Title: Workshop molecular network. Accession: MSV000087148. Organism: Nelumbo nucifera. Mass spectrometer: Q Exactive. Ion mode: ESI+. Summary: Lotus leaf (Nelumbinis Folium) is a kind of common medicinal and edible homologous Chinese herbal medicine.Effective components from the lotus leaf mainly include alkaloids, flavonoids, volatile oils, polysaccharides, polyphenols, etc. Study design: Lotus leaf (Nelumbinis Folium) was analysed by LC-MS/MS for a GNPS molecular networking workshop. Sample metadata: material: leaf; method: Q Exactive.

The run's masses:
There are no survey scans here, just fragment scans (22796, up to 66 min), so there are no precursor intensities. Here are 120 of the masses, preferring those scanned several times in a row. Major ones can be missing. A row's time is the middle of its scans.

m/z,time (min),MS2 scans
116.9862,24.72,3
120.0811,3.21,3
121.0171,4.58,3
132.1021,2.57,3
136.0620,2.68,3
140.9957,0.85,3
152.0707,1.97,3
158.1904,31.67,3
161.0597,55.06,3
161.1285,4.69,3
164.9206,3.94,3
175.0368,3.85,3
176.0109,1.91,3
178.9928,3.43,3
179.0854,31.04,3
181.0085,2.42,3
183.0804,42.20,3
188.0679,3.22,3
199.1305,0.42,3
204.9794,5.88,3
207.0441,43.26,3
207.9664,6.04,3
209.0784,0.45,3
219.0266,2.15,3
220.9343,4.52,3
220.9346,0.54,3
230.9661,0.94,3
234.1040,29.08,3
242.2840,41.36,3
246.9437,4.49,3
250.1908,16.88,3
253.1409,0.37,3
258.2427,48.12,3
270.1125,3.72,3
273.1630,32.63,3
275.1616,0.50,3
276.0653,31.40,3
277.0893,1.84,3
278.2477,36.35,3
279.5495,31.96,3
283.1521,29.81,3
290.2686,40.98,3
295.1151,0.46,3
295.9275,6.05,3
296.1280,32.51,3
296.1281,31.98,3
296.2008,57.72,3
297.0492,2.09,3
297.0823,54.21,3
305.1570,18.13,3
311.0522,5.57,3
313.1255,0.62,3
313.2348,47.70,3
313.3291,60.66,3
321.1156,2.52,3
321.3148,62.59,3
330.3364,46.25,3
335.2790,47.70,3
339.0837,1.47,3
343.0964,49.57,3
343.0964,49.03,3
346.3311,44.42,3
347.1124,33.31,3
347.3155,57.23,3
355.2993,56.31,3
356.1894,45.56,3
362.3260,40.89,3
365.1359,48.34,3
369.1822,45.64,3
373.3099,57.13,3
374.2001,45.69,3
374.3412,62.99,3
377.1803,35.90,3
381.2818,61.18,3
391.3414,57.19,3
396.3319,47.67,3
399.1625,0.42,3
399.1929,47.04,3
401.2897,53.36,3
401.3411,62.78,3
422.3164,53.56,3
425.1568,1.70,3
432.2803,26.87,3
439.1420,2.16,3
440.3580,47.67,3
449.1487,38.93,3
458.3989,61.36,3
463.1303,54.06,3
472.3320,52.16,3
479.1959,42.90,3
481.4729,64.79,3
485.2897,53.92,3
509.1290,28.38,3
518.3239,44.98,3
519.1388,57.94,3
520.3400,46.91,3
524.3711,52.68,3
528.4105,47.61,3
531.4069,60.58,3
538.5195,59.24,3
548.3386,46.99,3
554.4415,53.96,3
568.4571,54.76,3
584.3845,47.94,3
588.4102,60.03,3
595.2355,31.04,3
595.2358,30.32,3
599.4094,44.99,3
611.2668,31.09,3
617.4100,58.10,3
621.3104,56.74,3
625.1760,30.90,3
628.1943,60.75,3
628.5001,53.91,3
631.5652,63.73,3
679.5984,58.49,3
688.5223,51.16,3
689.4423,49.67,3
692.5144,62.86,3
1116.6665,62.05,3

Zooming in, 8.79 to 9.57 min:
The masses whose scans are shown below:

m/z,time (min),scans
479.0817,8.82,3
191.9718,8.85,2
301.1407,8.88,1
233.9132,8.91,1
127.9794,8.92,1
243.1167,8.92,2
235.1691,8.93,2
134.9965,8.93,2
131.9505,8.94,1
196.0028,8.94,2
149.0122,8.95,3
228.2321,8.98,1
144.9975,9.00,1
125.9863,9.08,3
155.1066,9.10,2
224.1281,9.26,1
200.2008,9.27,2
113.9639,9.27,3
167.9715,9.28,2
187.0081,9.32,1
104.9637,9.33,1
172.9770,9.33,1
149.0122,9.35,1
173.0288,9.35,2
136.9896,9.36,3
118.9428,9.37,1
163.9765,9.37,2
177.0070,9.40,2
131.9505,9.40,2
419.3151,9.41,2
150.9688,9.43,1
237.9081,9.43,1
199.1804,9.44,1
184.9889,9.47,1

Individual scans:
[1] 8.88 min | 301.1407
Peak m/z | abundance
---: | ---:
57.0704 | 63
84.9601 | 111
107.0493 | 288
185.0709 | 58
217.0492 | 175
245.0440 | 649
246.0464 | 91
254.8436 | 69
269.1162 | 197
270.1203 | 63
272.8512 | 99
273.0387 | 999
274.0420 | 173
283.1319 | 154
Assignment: Ion formula C16H22NaO4+; adduct and structure open. Another ion of the same compound would help confirm this.

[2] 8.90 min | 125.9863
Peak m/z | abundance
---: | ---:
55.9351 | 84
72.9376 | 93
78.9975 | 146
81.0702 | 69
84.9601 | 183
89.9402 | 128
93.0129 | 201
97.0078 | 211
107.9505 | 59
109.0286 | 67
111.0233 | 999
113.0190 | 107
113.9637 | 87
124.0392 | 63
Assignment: Likely calcium adduct ion: CaC3H4NO2+.

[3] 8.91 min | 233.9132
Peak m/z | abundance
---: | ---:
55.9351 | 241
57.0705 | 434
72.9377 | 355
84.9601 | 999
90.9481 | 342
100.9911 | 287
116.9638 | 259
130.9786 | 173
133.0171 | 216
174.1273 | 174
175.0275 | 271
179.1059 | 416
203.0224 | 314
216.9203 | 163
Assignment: Unassigned.

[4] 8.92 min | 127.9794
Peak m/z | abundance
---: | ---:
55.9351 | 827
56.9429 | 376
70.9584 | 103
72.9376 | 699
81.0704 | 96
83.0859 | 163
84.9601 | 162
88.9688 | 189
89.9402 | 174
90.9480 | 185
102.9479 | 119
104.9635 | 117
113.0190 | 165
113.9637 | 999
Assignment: Likely iron adduct ion: FeC3H6NO+.

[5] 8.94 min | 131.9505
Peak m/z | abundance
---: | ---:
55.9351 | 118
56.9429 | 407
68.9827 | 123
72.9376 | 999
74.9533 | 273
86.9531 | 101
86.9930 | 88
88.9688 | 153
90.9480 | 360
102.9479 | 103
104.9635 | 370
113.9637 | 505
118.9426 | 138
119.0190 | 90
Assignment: Likely inorganic or metal-containing ion.

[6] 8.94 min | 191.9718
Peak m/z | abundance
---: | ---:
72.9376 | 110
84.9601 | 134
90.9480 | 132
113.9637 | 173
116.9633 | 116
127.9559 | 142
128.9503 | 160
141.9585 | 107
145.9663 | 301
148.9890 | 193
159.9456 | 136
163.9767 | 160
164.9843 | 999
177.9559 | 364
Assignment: Likely inorganic or metal-containing ion.

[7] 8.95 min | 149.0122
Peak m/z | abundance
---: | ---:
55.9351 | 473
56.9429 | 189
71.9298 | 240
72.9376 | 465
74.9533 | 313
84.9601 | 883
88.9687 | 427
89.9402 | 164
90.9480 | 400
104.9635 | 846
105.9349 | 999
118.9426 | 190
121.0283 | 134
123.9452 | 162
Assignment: Likely inorganic or metal-containing ion.

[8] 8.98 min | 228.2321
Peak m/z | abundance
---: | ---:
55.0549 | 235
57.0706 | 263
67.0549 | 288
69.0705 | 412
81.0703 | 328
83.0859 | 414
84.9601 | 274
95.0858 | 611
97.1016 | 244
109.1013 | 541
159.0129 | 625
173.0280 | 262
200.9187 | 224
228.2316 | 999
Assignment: Best ion formula, uncertain: C14H30NO+.
Peaks: 228.2316 = C14H30NO+ precursor | 109.1013 = C8H13+ | 97.1016 = C7H13+ | 95.0858 = C7H11+ | 83.0859 = C6H11+ | 81.0703 = C6H9+ | 69.0705 = C5H9+ | 67.0549 = C5H7+ | 57.0706 = C4H9+ | 55.0549 = C4H7+

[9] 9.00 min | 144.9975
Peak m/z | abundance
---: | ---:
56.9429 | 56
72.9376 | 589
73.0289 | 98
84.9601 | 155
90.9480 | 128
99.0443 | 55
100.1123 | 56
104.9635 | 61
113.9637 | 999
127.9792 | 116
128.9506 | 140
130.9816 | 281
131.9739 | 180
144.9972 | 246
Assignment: Likely inorganic or metal-containing ion.

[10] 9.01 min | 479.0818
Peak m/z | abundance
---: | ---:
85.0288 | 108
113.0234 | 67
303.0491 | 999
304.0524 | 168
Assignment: Ion formula C21H19O13+; adduct and structure open.

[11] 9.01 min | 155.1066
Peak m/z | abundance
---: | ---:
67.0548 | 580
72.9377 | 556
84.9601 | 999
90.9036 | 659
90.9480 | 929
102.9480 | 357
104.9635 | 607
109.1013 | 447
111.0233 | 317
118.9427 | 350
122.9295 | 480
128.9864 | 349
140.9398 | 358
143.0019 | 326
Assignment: Ion C9H15O2+, likely [M+H]+ of C9H14O2; structure open. Some main peaks are unassigned, so the spectrum may be mixed.

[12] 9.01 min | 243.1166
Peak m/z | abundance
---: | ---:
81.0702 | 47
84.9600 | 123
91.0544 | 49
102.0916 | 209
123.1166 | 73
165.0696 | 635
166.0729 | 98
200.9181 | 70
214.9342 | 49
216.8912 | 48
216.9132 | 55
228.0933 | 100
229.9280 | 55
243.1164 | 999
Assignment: [M+H-H2O]+ of C19H16O; best candidate, uncertain: Triphenylmethanol, OC(c1ccccc1)(c1ccccc1)c1ccccc1.
Candidates, with the chance of each: Triphenylmethanol, OC(c1ccccc1)(c1ccccc1)c1ccccc1 as [M+H-H2O]+ 0.56 | 9-phenyl-9H-fluorene, c1ccc(C2c3ccccc3-c3ccccc32)cc1 as [M+H]+ 0.03 | none of these 0.41
Peaks: 243.1164 = C19H15+ precursor | 228.0933 = C18H12+• | 165.0696 = C13H9+ loss of C6H6 | 91.0544 = C7H7+

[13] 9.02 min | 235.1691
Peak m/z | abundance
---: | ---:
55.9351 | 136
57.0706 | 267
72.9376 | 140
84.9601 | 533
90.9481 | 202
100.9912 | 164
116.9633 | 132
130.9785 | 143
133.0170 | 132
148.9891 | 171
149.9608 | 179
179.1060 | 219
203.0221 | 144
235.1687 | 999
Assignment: Best ion formula, uncertain: C15H23O2+. Some main peaks are unassigned, so the spectrum may be mixed.

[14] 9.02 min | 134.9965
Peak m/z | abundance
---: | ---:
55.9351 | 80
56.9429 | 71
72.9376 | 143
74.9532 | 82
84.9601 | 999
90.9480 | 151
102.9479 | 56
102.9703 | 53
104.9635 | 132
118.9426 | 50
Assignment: Likely inorganic or metal-containing ion.

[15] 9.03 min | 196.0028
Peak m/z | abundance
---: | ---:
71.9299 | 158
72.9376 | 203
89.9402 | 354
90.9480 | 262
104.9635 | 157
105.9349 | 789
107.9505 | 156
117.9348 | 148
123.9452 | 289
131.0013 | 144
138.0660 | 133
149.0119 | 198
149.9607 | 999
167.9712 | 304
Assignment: Likely inorganic or metal-containing ion.

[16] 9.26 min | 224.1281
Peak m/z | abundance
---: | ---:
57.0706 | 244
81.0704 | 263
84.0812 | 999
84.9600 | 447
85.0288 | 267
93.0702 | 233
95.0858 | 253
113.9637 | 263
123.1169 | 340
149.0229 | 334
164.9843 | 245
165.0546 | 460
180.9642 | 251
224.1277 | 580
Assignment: Ion formula C12H18NO3+; adduct and structure open.
Peaks: 224.1277 = C12H18NO3+ precursor | 165.0546 = C9H9O3+ loss of C3H9N | 123.1169 = C9H15+ | 95.0858 = C7H11+ | 93.0702 = C7H9+ | 85.0288 = C4H5O2+ | 84.0812 = C5H10N+ | 81.0704 = C6H9+ | 57.0706 = C4H9+

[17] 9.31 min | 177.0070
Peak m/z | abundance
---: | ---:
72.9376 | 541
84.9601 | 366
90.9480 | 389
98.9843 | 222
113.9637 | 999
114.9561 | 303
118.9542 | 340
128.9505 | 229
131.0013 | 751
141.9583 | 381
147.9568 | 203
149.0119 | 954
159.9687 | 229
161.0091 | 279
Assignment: Likely inorganic or metal-containing ion.

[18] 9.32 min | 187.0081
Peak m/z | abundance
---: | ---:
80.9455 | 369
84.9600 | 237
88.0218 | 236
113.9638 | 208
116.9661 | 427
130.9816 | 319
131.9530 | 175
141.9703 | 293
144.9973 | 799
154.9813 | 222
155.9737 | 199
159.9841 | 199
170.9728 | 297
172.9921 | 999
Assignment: Likely inorganic or metal-containing ion.

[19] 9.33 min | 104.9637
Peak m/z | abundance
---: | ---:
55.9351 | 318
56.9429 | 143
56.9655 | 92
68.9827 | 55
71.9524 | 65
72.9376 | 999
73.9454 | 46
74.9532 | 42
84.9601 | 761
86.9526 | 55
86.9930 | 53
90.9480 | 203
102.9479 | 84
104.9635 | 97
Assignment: Likely inorganic or metal-containing ion.

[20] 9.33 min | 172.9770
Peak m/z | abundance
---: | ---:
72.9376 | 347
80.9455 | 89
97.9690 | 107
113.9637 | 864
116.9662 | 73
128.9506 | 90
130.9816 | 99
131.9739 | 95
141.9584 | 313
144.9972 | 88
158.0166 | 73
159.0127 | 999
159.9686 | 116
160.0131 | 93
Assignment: Likely inorganic or metal-containing ion.

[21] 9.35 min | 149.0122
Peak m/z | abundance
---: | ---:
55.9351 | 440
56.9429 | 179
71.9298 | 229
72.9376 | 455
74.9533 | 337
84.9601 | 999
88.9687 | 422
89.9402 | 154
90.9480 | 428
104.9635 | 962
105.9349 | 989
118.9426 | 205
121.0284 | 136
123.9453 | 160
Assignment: Likely inorganic or metal-containing ion.

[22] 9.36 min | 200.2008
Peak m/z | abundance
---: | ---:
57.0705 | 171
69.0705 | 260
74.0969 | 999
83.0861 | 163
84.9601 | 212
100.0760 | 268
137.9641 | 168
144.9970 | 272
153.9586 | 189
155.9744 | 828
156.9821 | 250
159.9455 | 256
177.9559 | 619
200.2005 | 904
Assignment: Ion formula C12H26NO+; adduct and structure open.

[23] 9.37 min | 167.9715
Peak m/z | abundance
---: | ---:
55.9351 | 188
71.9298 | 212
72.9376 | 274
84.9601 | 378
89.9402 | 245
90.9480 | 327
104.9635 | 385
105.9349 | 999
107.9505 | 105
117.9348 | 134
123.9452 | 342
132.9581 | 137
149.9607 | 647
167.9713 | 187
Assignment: Likely inorganic or metal-containing ion.

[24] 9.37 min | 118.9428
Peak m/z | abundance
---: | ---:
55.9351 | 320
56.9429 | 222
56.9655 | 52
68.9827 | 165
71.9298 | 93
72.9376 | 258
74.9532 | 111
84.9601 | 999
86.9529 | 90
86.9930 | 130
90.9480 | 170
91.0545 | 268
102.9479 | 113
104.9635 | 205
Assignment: Likely inorganic or metal-containing ion.

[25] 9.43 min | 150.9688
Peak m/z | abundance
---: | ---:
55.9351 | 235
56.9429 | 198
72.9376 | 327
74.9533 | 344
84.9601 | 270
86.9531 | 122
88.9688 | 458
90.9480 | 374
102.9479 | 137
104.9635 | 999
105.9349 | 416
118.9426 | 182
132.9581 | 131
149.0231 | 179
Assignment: Likely inorganic or metal-containing ion.

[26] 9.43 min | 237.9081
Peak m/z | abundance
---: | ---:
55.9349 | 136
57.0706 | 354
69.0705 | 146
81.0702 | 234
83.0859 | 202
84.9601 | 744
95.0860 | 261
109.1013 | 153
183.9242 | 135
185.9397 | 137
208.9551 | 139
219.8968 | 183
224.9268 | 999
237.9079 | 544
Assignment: Neutral losses: H2O to 219.8968.

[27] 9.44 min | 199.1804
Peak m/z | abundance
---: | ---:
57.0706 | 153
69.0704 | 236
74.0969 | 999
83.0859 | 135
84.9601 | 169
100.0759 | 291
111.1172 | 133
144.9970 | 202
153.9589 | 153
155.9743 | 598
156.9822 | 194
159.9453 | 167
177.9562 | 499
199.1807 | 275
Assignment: Best ion formula, uncertain: C11H23N2O+.
Peaks: 199.1807 = C11H23N2O+ precursor | 111.1172 = C8H15+ loss of C3H8N2O | 100.0759 = C5H10NO+ loss of C6H13N | 83.0859 = C6H11+ | 74.0969 = C4H12N+ | 69.0704 = C5H9+ | 57.0706 = C4H9+

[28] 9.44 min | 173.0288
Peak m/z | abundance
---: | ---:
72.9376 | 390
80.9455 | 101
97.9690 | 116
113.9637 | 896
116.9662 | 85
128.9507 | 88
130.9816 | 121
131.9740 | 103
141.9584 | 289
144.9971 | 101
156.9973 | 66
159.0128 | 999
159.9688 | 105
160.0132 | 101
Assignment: Likely inorganic or metal-containing ion.

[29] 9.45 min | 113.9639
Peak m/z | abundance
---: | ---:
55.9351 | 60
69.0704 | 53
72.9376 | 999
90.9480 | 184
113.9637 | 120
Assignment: Likely iron adduct ion: FeC2H4NO+.

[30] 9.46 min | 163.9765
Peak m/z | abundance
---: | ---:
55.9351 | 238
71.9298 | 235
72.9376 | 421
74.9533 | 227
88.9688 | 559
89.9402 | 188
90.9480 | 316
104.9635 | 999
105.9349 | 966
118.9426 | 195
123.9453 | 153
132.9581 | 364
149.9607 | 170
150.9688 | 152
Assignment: Likely inorganic or metal-containing ion.

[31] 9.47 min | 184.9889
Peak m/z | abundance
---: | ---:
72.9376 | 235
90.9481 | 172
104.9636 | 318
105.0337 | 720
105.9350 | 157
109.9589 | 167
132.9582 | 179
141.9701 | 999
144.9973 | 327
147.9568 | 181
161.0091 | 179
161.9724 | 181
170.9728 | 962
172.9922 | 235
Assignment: Likely inorganic or metal-containing ion.

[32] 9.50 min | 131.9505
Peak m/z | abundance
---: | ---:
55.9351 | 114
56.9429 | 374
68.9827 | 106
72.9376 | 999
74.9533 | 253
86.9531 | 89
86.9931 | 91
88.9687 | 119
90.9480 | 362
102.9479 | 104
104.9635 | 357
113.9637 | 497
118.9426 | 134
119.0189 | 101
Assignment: Likely inorganic or metal-containing ion.

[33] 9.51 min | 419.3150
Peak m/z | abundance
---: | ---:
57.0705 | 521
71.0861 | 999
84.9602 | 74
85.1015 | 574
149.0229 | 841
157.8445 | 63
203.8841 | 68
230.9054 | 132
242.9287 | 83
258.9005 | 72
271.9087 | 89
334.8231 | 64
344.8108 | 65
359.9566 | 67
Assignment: Best ion formula, uncertain: C26H43O4+. The call may need more than this one scan.
Peaks: 149.0229 = C8H5O3+ | 85.1015 = C6H13+ | 71.0861 = C5H11+ | 57.0705 = C4H9+

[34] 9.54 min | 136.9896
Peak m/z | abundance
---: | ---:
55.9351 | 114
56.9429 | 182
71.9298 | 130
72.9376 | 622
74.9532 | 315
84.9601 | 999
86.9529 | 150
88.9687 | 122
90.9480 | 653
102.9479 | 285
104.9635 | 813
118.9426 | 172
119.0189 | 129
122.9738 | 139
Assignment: Likely inorganic or metal-containing ion.

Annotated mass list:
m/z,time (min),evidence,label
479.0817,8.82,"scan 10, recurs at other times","probably C21H19O13+ (perhaps background, or a peak's tail)"
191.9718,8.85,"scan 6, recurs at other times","probably an inorganic or metal-containing ion (perhaps background, or a peak's tail)"
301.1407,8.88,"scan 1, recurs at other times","probably C16H22NaO4+ (perhaps background, or a peak's tail)"
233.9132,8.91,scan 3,no label
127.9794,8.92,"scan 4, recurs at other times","probably an iron adduct ion (perhaps background, or a peak's tail)"
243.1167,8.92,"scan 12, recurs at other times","tentatively Triphenylmethanol, C19H16O [M+H-H2O]+ (perhaps background, or a peak's tail)"
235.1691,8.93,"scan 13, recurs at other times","tentatively C15H23O2+ (the spectrum may be mixed) (perhaps background, or a peak's tail)"
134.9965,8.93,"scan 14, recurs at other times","probably an inorganic or metal-containing ion (perhaps background, or a peak's tail)"
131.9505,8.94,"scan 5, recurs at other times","probably an inorganic or metal-containing ion (perhaps background, or a peak's tail)"
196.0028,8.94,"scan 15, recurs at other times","probably an inorganic or metal-containing ion (perhaps background, or a peak's tail)"
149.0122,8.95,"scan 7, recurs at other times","probably an inorganic or metal-containing ion (perhaps background, or a peak's tail)"
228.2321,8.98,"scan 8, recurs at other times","tentatively C14H30NO+ (perhaps background, or a peak's tail)"
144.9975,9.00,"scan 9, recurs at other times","probably an inorganic or metal-containing ion (perhaps background, or a peak's tail)"
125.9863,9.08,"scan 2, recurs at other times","probably a calcium adduct ion (perhaps background, or a peak's tail)"
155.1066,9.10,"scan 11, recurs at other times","probably C9H14O2 [M+H]+ (the spectrum may be mixed) (perhaps background, or a peak's tail)"
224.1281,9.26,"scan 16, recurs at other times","C12H18NO3+ (perhaps background, or a peak's tail)"
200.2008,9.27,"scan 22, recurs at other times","probably C12H26NO+ (perhaps background, or a peak's tail)"
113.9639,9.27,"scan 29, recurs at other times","probably an iron adduct ion (perhaps background, or a peak's tail)"
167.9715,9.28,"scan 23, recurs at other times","probably an inorganic or metal-containing ion (perhaps background, or a peak's tail)"
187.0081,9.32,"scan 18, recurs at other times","probably an inorganic or metal-containing ion (perhaps background, or a peak's tail)"
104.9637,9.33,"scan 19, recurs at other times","probably an inorganic or metal-containing ion (perhaps background, or a peak's tail)"
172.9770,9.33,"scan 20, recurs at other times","probably an inorganic or metal-containing ion (perhaps background, or a peak's tail)"
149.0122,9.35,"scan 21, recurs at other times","probably an inorganic or metal-containing ion (perhaps background, or a peak's tail)"
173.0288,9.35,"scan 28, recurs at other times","probably an inorganic or metal-containing ion (perhaps background, or a peak's tail)"
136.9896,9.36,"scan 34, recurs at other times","probably an inorganic or metal-containing ion (perhaps background, or a peak's tail)"
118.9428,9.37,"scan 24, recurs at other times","probably an inorganic or metal-containing ion (perhaps background, or a peak's tail)"
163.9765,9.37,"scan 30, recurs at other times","probably an inorganic or metal-containing ion (perhaps background, or a peak's tail)"
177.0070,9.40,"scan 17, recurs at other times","probably an inorganic or metal-containing ion (perhaps background, or a peak's tail)"
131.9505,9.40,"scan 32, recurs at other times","probably an inorganic or metal-containing ion (perhaps background, or a peak's tail)"
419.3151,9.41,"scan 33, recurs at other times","tentatively C26H43O4+ (perhaps background, or a peak's tail)"
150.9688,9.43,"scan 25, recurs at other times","probably an inorganic or metal-containing ion (perhaps background, or a peak's tail)"
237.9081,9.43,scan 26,no label
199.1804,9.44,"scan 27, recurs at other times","tentatively C11H23N2O+ (perhaps background, or a peak's tail)"
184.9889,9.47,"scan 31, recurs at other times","probably an inorganic or metal-containing ion (perhaps background, or a peak's tail)"